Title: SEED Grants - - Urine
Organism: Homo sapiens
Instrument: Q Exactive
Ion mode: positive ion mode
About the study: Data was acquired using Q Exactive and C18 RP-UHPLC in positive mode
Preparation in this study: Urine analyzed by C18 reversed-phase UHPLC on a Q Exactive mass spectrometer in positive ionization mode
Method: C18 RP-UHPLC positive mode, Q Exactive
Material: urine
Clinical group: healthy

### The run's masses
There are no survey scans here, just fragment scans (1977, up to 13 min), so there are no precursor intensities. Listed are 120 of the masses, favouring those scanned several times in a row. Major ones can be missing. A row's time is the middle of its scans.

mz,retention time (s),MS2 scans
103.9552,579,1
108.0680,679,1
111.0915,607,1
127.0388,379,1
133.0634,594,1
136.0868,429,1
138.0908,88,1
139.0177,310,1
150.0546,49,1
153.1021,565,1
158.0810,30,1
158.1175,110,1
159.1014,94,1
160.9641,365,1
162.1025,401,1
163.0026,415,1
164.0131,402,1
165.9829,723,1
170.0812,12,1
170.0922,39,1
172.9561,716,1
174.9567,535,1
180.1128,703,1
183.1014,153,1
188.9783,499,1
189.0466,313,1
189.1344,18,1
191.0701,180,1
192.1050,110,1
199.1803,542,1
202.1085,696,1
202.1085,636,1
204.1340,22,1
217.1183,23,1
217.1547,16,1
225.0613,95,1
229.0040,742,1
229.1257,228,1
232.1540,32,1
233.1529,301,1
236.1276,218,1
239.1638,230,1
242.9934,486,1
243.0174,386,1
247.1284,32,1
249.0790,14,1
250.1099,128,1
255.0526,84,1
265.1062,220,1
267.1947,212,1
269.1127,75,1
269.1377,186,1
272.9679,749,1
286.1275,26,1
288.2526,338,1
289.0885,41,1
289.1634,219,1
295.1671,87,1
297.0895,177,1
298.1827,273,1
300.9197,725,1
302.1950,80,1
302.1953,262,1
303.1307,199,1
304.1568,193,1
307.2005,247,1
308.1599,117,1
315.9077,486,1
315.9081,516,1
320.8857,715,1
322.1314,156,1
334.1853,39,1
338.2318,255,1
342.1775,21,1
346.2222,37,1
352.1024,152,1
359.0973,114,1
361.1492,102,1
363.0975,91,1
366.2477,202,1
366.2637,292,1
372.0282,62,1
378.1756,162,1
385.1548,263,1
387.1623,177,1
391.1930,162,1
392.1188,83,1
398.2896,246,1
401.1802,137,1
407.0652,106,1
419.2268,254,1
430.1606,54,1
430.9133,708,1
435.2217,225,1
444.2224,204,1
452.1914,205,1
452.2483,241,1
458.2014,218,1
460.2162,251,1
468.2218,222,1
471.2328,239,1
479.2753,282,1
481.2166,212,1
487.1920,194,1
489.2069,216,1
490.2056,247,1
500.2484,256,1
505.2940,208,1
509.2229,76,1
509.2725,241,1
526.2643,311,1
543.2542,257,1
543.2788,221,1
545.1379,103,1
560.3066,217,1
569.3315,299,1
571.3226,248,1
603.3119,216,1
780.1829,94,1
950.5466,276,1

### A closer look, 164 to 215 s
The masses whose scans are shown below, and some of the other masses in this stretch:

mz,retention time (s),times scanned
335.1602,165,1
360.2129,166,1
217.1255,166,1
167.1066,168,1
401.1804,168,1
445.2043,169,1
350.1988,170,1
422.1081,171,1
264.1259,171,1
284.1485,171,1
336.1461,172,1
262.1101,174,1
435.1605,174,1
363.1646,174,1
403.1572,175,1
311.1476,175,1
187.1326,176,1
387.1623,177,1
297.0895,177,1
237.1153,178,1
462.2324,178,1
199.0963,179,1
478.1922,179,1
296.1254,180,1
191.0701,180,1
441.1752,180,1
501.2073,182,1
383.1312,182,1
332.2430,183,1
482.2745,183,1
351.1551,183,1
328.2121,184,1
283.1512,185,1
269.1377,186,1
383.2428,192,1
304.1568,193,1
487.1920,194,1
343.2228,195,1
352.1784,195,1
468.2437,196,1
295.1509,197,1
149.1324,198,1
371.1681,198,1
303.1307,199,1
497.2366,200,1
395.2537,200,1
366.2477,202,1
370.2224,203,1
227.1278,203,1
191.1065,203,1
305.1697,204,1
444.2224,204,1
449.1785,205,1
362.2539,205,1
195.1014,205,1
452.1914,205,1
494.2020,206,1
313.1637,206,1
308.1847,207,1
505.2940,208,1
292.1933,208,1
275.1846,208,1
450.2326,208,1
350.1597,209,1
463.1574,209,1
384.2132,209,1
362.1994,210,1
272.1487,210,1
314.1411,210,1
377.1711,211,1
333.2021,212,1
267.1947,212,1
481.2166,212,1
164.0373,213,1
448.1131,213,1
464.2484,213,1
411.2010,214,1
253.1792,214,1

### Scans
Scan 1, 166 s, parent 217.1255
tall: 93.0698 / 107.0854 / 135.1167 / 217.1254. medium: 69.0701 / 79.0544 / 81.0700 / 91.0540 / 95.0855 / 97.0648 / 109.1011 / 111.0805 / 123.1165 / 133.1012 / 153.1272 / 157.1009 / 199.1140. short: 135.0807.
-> The ion is C11H21O2S+. Estimated probability 0.91.
Fragment ions:
  217.1254 = precursor
  153.1272 = C10H17O+
  135.1167 = C10H15+
  135.0807 = C9H11O+
  133.1012 = C10H13+
  123.1165 = C9H15+
  111.0805 = C7H11O+
  109.1011 = C8H13+
  107.0854 = C8H11+
  97.0648 = C6H9O+
  95.0855 = C7H11+
  93.0698 = C7H9+
  91.0540 = C7H7+
  81.0700 = C6H9+
  79.0544 = C6H7+
  69.0701 = C5H9+

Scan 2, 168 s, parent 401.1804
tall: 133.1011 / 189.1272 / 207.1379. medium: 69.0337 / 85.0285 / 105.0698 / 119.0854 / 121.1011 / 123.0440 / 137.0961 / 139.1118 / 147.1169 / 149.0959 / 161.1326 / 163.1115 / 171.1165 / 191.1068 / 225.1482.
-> Ion C19H29O9+, likely [M+H]+ of C19H28O9; structure open. Estimated probability 0.94.
Fragment ions:
  225.1482 = C13H21O3+
  207.1379 = C13H19O2+
  191.1068 = C12H15O2+
  189.1272 = C13H17O+
  171.1165 = C13H15+
  163.1115 = C11H15O+
  161.1326 = C12H17+
  149.0959 = C10H13O+
  147.1169 = C11H15+
  139.1118 = C9H15O+
  137.0961 = C9H13O+
  133.1011 = C10H13+
  123.0440 = C7H7O2+
  121.1011 = C9H13+
  119.0854 = C9H11+
  105.0698 = C8H9+
  85.0285 = C4H5O2+
  69.0337 = C4H5O+

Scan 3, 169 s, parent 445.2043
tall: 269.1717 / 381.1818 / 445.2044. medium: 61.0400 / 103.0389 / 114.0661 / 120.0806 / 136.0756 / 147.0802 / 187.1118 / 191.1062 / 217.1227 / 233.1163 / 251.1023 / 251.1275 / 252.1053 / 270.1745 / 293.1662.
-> Precursor loses C6H8O6 to 269.1717. Small ions: 136.0756 C8H10NO+, 120.0806 C8H10N+, 114.0661 C4H8N3O+, 103.0389 C4H7O3+.

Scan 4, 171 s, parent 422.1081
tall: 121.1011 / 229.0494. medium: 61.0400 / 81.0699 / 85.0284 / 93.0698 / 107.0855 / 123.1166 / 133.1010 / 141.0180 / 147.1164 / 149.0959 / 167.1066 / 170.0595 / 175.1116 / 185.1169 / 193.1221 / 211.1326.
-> Level 4: C19H16O10 | [M+NH4]+.
Fragment ions:
  229.0494 = C13H9O4+
  175.1116 = C12H15O+
  170.0595 = C11H8NO+
  167.1066 = C10H15O2+
  149.0959 = C10H13O+
  147.1164 = C11H15+
  141.0180 = C6H5O4+
  133.1010 = C10H13+
  123.1166 = C9H15+
  121.1011 = C9H13+
  107.0855 = C8H11+
  93.0698 = C7H9+
  85.0284 = C4H5O2+
  81.0699 = C6H9+

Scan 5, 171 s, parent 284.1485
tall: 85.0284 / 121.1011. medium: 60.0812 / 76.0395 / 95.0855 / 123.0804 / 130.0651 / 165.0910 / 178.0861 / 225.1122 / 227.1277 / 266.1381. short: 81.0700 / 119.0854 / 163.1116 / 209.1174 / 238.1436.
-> Ion C14H22NO5+, likely [M+H]+ of C14H21NO5; structure open. Estimated probability 0.84.
Possible structures for C14H21NO5 [M+H]+ (probability):
  14% C[N+](C)(C)CC(CC(=O)[O-])OC(=O)CCc1ccco1 (in silico)
  86% none of these
Fragment ions:
  266.1381 = C14H20NO4+
  238.1436 = C13H20NO3+
  227.1277 = C12H19O4+
  225.1122 = C12H17O4+
  209.1174 = C12H17O3+
  178.0861 = C10H12NO2+
  165.0910 = C10H13O2+
  130.0651 = C9H8N+
  123.0804 = C8H11O+
  121.1011 = C9H13+
  119.0854 = C9H11+
  95.0855 = C7H11+
  85.0284 = C4H5O2+
  76.0395 = C2H6NO2+
  60.0812 = C3H10N+

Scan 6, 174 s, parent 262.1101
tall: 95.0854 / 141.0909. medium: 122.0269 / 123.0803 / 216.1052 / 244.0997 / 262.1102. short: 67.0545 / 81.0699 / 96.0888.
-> Ion C11H20NO4S+, likely [M+H]+ of C11H19NO4S; structure open. Estimated probability 0.95. Likely class: Carboxylic acids and derivatives.
Fragment ions:
  262.1102 = precursor
  244.0997 = C11H18NO3S+
  216.1052 = C10H18NO2S+
  141.0909 = C8H13O2+
  123.0803 = C8H11O+
  122.0269 = C3H8NO2S+
  95.0854 = C7H11+
  81.0699 = C6H9+
  67.0545 = C5H7+

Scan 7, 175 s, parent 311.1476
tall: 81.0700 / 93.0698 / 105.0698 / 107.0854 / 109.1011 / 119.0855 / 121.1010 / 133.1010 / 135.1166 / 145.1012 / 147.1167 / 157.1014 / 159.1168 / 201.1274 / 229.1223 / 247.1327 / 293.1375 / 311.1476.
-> Level 4: C16H22O6 | [M+H]+.
Fragment ions:
  311.1476 = precursor
  293.1375 = C16H21O5+
  247.1327 = C15H19O3+
  229.1223 = C15H17O2+
  201.1274 = C14H17O+
  159.1168 = C12H15+
  157.1014 = C12H13+
  147.1167 = C11H15+
  145.1012 = C11H13+
  135.1166 = C10H15+
  133.1010 = C10H13+
  121.1010 = C9H13+
  119.0855 = C9H11+
  109.1011 = C8H13+
  107.0854 = C8H11+
  105.0698 = C8H9+
  93.0698 = C7H9+
  81.0700 = C6H9+

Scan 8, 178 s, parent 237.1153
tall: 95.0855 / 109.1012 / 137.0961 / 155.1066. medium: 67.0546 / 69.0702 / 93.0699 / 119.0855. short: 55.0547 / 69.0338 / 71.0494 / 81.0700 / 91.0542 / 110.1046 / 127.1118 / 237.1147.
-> Ion C10H21O4S+, likely [M+H]+ of C10H20O4S; structure open. Estimated probability 0.93. Likely class: Hydroxy acids and derivatives.
Possible structures for C10H20O4S [M+H]+ (probability):
  7% C[S+]([O-])CCCCCCC(O)CC(=O)O (in silico)
  4% C[S+]([O-])CCCCCC(O)CCC(=O)O (in silico)
  89% none of these
Fragment ions:
  237.1147 = precursor
  155.1066 = C9H15O2+
  137.0961 = C9H13O+
  119.0855 = C9H11+
  109.1012 = C8H13+
  95.0855 = C7H11+
  93.0699 = C7H9+
  81.0700 = C6H9+
  69.0702 = C5H9+
  69.0338 = C4H5O+
  67.0546 = C5H7+

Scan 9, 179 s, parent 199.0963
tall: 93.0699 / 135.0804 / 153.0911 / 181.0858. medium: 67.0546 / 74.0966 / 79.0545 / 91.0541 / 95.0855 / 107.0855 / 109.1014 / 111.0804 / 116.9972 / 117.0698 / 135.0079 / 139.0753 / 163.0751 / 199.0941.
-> Level 3: related to the [M+H]+ ion of a known compound, CC(C(=O)O)=C1CCC2(C)CCC(O)C(C)C2C1=O, with -C5H8 (-68.0626 Da). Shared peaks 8, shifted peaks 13. Likely C10H14O4, observed as [M+H]+. The formula is firmer than the structure.
Fragment ions:
  199.0941 = precursor
  181.0858 = C10H13O3+
  163.0751 = C10H11O2+
  153.0911 = C9H13O2+
  139.0753 = C8H11O2+
  135.0804 = C9H11O+
  117.0698 = C9H9+
  111.0804 = C7H11O+
  109.1014 = C8H13+
  107.0855 = C8H11+
  95.0855 = C7H11+
  93.0699 = C7H9+
  91.0541 = C7H7+
  79.0545 = C6H7+
  67.0546 = C5H7+

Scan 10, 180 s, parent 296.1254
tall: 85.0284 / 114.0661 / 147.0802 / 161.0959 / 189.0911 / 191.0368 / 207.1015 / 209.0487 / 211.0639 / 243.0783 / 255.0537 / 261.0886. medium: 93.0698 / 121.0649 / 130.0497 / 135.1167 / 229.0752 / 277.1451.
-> Precursor loses H2O + NH3 to 261.0886. Small ions: 135.1167 C10H15+, 130.0497 C5H8NO3+, 121.0649 C8H9O+, 114.0661 C4H8N3O+, 93.0698 C7H9+, 85.0284 C4H5O2+. Tentative formulas, best first: C11H23NO6P+ 0.11.

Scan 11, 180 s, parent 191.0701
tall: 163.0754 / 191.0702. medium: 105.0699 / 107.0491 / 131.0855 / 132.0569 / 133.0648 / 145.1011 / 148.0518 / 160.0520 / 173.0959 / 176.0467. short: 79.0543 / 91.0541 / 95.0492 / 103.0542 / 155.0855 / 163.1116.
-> The ion is C11H11O3+. Estimated probability 1.00.
Fragment ions:
  191.0702 = precursor
  176.0467 = C10H8O3+•
  163.0754 = C10H11O2+
  160.0520 = C10H8O2+•
  148.0518 = C9H8O2+•
  133.0648 = C9H9O+
  107.0491 = C7H7O+
  105.0699 = C8H9+
  103.0542 = C8H7+
  95.0492 = C6H7O+
  91.0541 = C7H7+
  79.0543 = C6H7+

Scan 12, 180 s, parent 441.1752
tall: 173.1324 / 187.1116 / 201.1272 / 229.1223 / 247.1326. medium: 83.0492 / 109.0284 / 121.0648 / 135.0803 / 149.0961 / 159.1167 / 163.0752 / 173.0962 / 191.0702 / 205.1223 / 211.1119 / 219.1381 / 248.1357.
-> Ion C21H29O10+, likely [M+H]+ of C21H28O10; structure open. Estimated probability 0.98.
Fragment ions:
  247.1326 = C15H19O3+
  229.1223 = C15H17O2+
  219.1381 = C14H19O2+
  211.1119 = C15H15O+
  205.1223 = C13H17O2+
  201.1272 = C14H17O+
  191.0702 = C11H11O3+
  187.1116 = C13H15O+
  173.1324 = C13H17+
  173.0962 = C12H13O+
  163.0752 = C10H11O2+
  159.1167 = C12H15+
  149.0961 = C10H13O+
  135.0803 = C9H11O+
  121.0648 = C8H9O+
  109.0284 = C6H5O2+
  83.0492 = C5H7O+

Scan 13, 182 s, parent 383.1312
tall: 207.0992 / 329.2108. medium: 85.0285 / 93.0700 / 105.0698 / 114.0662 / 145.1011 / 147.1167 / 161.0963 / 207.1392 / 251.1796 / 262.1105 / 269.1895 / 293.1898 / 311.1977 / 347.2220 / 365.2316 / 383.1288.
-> Ion C16H24NaO9+, likely [M+Na]+ of C16H24O9; structure open. Estimated probability 0.93.
Fragment ions:
  383.1288 = precursor
  207.0992 = C10H16NaO3+
  161.0963 = C11H13O+
  147.1167 = C11H15+
  145.1011 = C11H13+
  105.0698 = C8H9+
  93.0700 = C7H9+
  85.0285 = C4H5O2+

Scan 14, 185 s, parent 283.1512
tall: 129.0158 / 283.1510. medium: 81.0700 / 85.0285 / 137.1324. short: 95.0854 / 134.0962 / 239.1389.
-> Ion C13H24NaO5+, likely [M+Na]+ of C13H24O5; structure open. Estimated probability 0.75. Likely class: Prenol lipids.
Fragment ions:
  283.1510 = precursor
  137.1324 = C10H17+
  129.0158 = C3H6NaO4+
  95.0854 = C7H11+
  85.0285 = C4H5O2+
  81.0700 = C6H9+

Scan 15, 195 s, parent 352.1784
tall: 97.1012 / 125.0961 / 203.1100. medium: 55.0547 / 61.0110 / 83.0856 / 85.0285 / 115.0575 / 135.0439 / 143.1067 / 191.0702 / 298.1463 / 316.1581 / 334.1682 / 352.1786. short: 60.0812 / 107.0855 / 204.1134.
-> Level 4: C15H29NO6S | [M+H]+.
Fragment ions:
  352.1786 = precursor
  334.1682 = C15H28NO5S+
  316.1581 = C15H26NO4S+
  298.1463 = C15H24NO3S+
  203.1100 = C10H19O2S+
  191.0702 = C11H11O3+
  143.1067 = C8H15O2+
  135.0439 = C8H7O2+
  125.0961 = C8H13O+
  115.0575 = C6H11S+
  107.0855 = C8H11+
  97.1012 = C7H13+
  85.0285 = C4H5O2+
  83.0856 = C6H11+
  61.0110 = C2H5S+
  55.0547 = C4H7+

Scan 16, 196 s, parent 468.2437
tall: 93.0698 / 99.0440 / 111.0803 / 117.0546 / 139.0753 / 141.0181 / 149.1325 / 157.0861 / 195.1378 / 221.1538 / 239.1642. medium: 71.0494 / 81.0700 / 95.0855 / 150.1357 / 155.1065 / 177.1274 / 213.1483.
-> Ion C20H38NO11+, likely [M+NH4]+ of C20H34O11; structure open. A better scan would help confirm this. Estimated probability 0.88.
Fragment ions:
  239.1642 = C14H23O3+
  221.1538 = C14H21O2+
  213.1483 = C12H21O3+
  195.1378 = C12H19O2+
  177.1274 = C12H17O+
  157.0861 = C8H13O3+
  155.1065 = C9H15O2+
  149.1325 = C11H17+
  141.0181 = C6H5O4+
  139.0753 = C8H11O2+
  117.0546 = C5H9O3+
  111.0803 = C7H11O+
  99.0440 = C5H7O2+
  95.0855 = C7H11+
  93.0698 = C7H9+
  81.0700 = C6H9+
  71.0494 = C4H7O+

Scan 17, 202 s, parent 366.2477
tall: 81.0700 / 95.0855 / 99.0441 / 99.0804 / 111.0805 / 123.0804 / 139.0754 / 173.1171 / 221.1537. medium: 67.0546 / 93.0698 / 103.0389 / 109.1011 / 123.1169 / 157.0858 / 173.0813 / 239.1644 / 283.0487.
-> Ion C17H36NO7+, likely [M+NH4]+ of C17H32O7; structure open. Estimated probability 0.94.
Fragment ions:
  239.1644 = C14H23O3+
  221.1537 = C14H21O2+
  173.1171 = C9H17O3+
  173.0813 = C8H13O4+
  157.0858 = C8H13O3+
  139.0754 = C8H11O2+
  123.1169 = C9H15+
  123.0804 = C8H11O+
  111.0805 = C7H11O+
  109.1011 = C8H13+
  103.0389 = C4H7O3+
  99.0804 = C6H11O+
  99.0441 = C5H7O2+
  95.0855 = C7H11+
  93.0698 = C7H9+
  81.0700 = C6H9+
  67.0546 = C5H7+

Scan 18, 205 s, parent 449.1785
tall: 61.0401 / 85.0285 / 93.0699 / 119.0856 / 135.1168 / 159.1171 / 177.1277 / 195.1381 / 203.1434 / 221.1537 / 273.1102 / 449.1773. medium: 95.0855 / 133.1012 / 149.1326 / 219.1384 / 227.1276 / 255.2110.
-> Ion C21H30NaO9+, likely [M+Na]+ of C21H30O9; structure open. Another ion of the same compound would help confirm this. Estimated probability 0.91.
Fragment ions:
  449.1773 = precursor
  273.1102 = C14H18NaO4+
  227.1276 = C12H19O4+
  221.1537 = C14H21O2+
  219.1384 = C14H19O2+
  203.1434 = C14H19O+
  195.1381 = C12H19O2+
  177.1277 = C12H17O+
  159.1171 = C12H15+
  149.1326 = C11H17+
  135.1168 = C10H15+
  133.1012 = C10H13+
  119.0856 = C9H11+
  95.0855 = C7H11+
  93.0699 = C7H9+
  85.0285 = C4H5O2+

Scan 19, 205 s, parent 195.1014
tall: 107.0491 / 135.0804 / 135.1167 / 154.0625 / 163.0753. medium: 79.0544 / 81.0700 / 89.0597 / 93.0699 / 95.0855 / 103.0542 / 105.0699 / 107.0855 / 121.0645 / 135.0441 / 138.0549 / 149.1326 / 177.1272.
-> Ion C11H15O3+, likely [M+H]+ of C11H14O3; structure open. Estimated probability 0.75.
Possible structures for C11H14O3 [M+H]+ (probability):
  35% Methoxyeugenol, C=CCc1cc(OC)c(O)c(OC)c1
  4% C=CCc1cc(O)c(OC)c(OC)c1
  61% none of these
Fragment ions:
  163.0753 = C10H11O2+
  154.0625 = C8H10O3+•
  135.0804 = C9H11O+
  135.0441 = C8H7O2+
  121.0645 = C8H9O+
  107.0855 = C8H11+
  107.0491 = C7H7O+
  105.0699 = C8H9+
  103.0542 = C8H7+
  95.0855 = C7H11+
  93.0699 = C7H9+
  81.0700 = C6H9+
  79.0544 = C6H7+

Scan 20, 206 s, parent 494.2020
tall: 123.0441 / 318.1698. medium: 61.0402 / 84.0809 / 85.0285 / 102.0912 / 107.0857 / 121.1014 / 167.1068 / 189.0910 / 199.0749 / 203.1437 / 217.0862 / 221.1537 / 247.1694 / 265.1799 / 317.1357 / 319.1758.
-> The ion is C24H32NO10+. Estimated probability 0.96.
Fragment ions:
  318.1698 = C18H24NO4+
  265.1799 = C16H25O3+
  247.1694 = C16H23O2+
  221.1537 = C14H21O2+
  217.0862 = C13H13O3+
  203.1437 = C14H19O+
  199.0749 = C13H11O2+
  189.0910 = C12H13O2+
  167.1068 = C10H15O2+
  123.0441 = C7H7O2+
  121.1014 = C9H13+
  107.0857 = C8H11+
  102.0912 = C5H12NO+
  85.0285 = C4H5O2+
  84.0809 = C5H10N+

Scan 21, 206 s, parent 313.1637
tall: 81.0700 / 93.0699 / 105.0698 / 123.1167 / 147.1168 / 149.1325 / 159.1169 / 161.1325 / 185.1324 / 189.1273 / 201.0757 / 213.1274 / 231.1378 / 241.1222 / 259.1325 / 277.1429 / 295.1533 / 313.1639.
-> Ion formula probably C16H25O6+. Estimated probability 0.79.
Fragment ions:
  313.1639 = precursor
  295.1533 = C16H23O5+
  277.1429 = C16H21O4+
  259.1325 = C16H19O3+
  241.1222 = C16H17O2+
  231.1378 = C15H19O2+
  213.1274 = C15H17O+
  201.0757 = C9H13O5+
  189.1273 = C13H17O+
  185.1324 = C14H17+
  161.1325 = C12H17+
  159.1169 = C12H15+
  149.1325 = C11H17+
  147.1168 = C11H15+
  123.1167 = C9H15+
  105.0698 = C8H9+
  93.0699 = C7H9+
  81.0700 = C6H9+

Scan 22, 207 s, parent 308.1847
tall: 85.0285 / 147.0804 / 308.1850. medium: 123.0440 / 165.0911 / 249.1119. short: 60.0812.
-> The ion is C17H26NO4+. Estimated probability 1.00.
Fragment ions:
  308.1850 = precursor
  249.1119 = C14H17O4+
  165.0911 = C10H13O2+
  147.0804 = C10H11O+
  123.0440 = C7H7O2+
  85.0285 = C4H5O2+

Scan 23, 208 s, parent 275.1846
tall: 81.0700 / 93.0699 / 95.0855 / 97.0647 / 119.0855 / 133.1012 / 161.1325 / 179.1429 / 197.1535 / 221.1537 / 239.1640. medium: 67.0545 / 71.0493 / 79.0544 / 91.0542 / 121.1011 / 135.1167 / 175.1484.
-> Ion C14H27O5+, likely [M+H]+ of C14H26O5; structure open. Estimated probability 0.99.
Fragment ions:
  239.1640 = C14H23O3+
  221.1537 = C14H21O2+
  197.1535 = C12H21O2+
  179.1429 = C12H19O+
  175.1484 = C13H19+
  161.1325 = C12H17+
  135.1167 = C10H15+
  133.1012 = C10H13+
  121.1011 = C9H13+
  119.0855 = C9H11+
  97.0647 = C6H9O+
  95.0855 = C7H11+
  93.0699 = C7H9+
  91.0542 = C7H7+
  81.0700 = C6H9+
  79.0544 = C6H7+
  71.0493 = C4H7O+
  67.0545 = C5H7+

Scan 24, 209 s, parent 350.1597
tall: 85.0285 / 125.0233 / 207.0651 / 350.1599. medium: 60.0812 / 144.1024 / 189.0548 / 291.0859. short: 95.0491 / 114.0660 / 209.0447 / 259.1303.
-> The ion is C18H24NO6+. Estimated probability 0.99.
Fragment ions:
  350.1599 = precursor
  291.0859 = C15H15O6+
  207.0651 = C11H11O4+
  189.0548 = C11H9O3+
  144.1024 = C7H14NO2+
  125.0233 = C6H5O3+
  85.0285 = C4H5O2+
  60.0812 = C3H10N+

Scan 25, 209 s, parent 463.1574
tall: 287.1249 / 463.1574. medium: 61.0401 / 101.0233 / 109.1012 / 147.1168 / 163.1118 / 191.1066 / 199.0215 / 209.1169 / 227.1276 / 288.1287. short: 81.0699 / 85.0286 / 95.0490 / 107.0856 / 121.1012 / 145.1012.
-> Ion C21H28NaO10+, likely [M+Na]+ of C21H28O10; structure open. Estimated probability 0.96.
Fragment ions:
  463.1574 = precursor
  287.1249 = C15H20NaO4+
  227.1276 = C12H19O4+
  209.1169 = C12H17O3+
  199.0215 = C6H8NaO6+
  191.1066 = C12H15O2+
  163.1118 = C11H15O+
  147.1168 = C11H15+
  145.1012 = C11H13+
  121.1012 = C9H13+
  109.1012 = C8H13+
  101.0233 = C4H5O3+
  95.0490 = C6H7O+
  81.0699 = C6H9+

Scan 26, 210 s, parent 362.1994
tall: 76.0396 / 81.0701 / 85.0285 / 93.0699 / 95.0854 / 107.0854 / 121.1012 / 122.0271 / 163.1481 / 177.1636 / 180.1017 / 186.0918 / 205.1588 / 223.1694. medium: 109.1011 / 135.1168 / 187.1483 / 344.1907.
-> Ion C17H32NO5S+, likely [M+H]+ of C17H31NO5S; structure open. Estimated probability 0.90.
Fragment ions:
  223.1694 = C14H23O2+
  205.1588 = C14H21O+
  187.1483 = C14H19+
  186.0918 = C12H12NO+
  180.1017 = C10H14NO2+
  177.1636 = C13H21+
  163.1481 = C12H19+
  135.1168 = C10H15+
  122.0271 = C3H8NO2S+
  121.1012 = C9H13+
  109.1011 = C8H13+
  107.0854 = C8H11+
  95.0854 = C7H11+
  93.0699 = C7H9+
  85.0285 = C4H5O2+
  81.0701 = C6H9+
  76.0396 = C2H6NO2+

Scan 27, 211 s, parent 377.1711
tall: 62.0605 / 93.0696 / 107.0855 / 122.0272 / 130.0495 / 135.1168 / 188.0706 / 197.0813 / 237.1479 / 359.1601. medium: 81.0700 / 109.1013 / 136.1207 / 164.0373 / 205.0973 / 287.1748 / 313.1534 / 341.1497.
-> Ion C19H25N2O6+, likely [M+H]+ of C19H24N2O6; structure open. Estimated probability 0.74.
Fragment ions:
  359.1601 = C19H23N2O5+
  341.1497 = C19H21N2O4+
  313.1534 = C18H21N2O3+
  287.1748 = C17H23N2O2+
  237.1479 = C14H21O3+
  205.0973 = C11H13N2O2+
  197.0813 = C10H13O4+
  188.0706 = C11H10NO2+
  135.1168 = C10H15+
  130.0495 = C5H8NO3+
  109.1013 = C8H13+
  107.0855 = C8H11+
  93.0696 = C7H9+
  81.0700 = C6H9+
  62.0605 = C2H8NO+

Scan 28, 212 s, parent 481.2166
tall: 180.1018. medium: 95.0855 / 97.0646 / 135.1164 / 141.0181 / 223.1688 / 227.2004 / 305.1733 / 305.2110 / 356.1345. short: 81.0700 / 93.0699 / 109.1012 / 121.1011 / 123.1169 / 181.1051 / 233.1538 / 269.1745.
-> Small ions: 141.0181 C6H5O4+, 135.1164 C10H15+, 97.0646 C6H9O+, 95.0855 C7H11+. Tentative formulas, best first: C23H33N2O9+ 0.24.

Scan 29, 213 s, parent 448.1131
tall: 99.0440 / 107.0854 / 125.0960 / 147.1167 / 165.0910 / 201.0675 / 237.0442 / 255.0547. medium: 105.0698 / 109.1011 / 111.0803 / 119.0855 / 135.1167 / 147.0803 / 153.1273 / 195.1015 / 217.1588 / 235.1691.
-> Small ions: 153.1273 C10H17O+, 147.1167 C11H15+, 135.1167 C10H15+, 125.0960 C8H13O+, 119.0855 C9H11+, 111.0803 C7H11O+, 109.1011 C8H13+, 107.0854 C8H11+, 105.0698 C8H9+, 99.0440 C5H7O2+. Tentative formulas, best first: C20H24ClNNaO7+ 0.13.

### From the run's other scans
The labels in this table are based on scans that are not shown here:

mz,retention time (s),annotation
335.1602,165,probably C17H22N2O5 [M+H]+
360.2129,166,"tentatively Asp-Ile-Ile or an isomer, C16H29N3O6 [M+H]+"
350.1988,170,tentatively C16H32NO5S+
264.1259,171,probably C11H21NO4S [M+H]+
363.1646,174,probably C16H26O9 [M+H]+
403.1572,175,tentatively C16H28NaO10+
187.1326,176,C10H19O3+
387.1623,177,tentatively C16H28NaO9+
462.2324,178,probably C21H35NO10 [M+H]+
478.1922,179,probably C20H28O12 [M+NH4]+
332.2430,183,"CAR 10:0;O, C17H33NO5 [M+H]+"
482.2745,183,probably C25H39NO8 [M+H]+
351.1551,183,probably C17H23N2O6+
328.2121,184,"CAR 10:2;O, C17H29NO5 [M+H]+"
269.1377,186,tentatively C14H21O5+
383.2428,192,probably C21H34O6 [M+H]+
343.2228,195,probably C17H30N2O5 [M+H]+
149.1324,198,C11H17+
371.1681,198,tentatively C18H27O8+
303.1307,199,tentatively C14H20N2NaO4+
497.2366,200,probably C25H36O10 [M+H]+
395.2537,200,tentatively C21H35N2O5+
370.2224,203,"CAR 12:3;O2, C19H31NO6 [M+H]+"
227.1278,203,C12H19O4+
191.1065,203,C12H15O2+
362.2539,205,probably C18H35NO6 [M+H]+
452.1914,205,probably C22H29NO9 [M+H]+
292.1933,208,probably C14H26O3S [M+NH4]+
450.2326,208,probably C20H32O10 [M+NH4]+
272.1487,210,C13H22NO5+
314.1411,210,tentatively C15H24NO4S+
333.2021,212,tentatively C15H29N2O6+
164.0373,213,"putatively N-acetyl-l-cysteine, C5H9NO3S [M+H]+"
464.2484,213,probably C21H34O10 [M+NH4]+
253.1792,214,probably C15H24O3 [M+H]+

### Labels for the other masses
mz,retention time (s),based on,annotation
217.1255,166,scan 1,C11H21O2S+
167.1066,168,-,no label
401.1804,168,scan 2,probably C19H28O9 [M+H]+
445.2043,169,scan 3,no label
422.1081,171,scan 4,probably C19H16O10 [M+NH4]+
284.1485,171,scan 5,probably C14H21NO5 [M+H]+
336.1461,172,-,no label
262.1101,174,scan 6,probably C11H19NO4S [M+H]+
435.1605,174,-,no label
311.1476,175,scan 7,probably C16H22O6 [M+H]+
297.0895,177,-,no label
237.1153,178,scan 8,probably C10H20O4S [M+H]+
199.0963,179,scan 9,probably C10H14O4 [M+H]+
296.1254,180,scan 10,no label
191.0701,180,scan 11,C11H11O3+
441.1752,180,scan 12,probably C21H28O10 [M+H]+
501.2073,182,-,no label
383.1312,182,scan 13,probably C16H24O9 [M+Na]+
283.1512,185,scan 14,probably C13H24O5 [M+Na]+
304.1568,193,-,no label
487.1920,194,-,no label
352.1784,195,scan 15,probably C15H29NO6S [M+H]+
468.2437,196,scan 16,probably C20H34O11 [M+NH4]+
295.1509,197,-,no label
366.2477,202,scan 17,probably C17H32O7 [M+NH4]+
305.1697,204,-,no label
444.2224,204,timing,probably [M+NH4]+ of the molecule that gives 449.1785 (C21H30O9)
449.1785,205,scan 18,probably C21H30O9 [M+Na]+
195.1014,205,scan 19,probably C11H14O3 [M+H]+
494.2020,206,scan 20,C24H32NO10+
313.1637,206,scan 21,tentatively C16H25O6+
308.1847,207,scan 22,C17H26NO4+
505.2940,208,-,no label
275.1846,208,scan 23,probably C14H26O5 [M+H]+
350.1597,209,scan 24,C18H24NO6+
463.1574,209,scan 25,probably C21H28O10 [M+Na]+
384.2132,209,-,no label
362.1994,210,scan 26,probably C17H31NO5S [M+H]+
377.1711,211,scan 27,probably C19H24N2O6 [M+H]+
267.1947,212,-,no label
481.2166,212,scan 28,no label
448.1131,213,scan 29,no label
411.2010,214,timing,probably [M+H-2H2O]+ of the molecule that gives 464.2484 (C21H34O10)

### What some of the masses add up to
- At 205 s, 2 masses probably come from one molecule, C21H30O9: 449.1785 [M+Na]+ and 444.2224 [M+NH4]+.
- At 213 s, 2 masses probably come from one molecule, C21H34O10: 464.2484 [M+NH4]+ and 411.2010 [M+H-2H2O]+.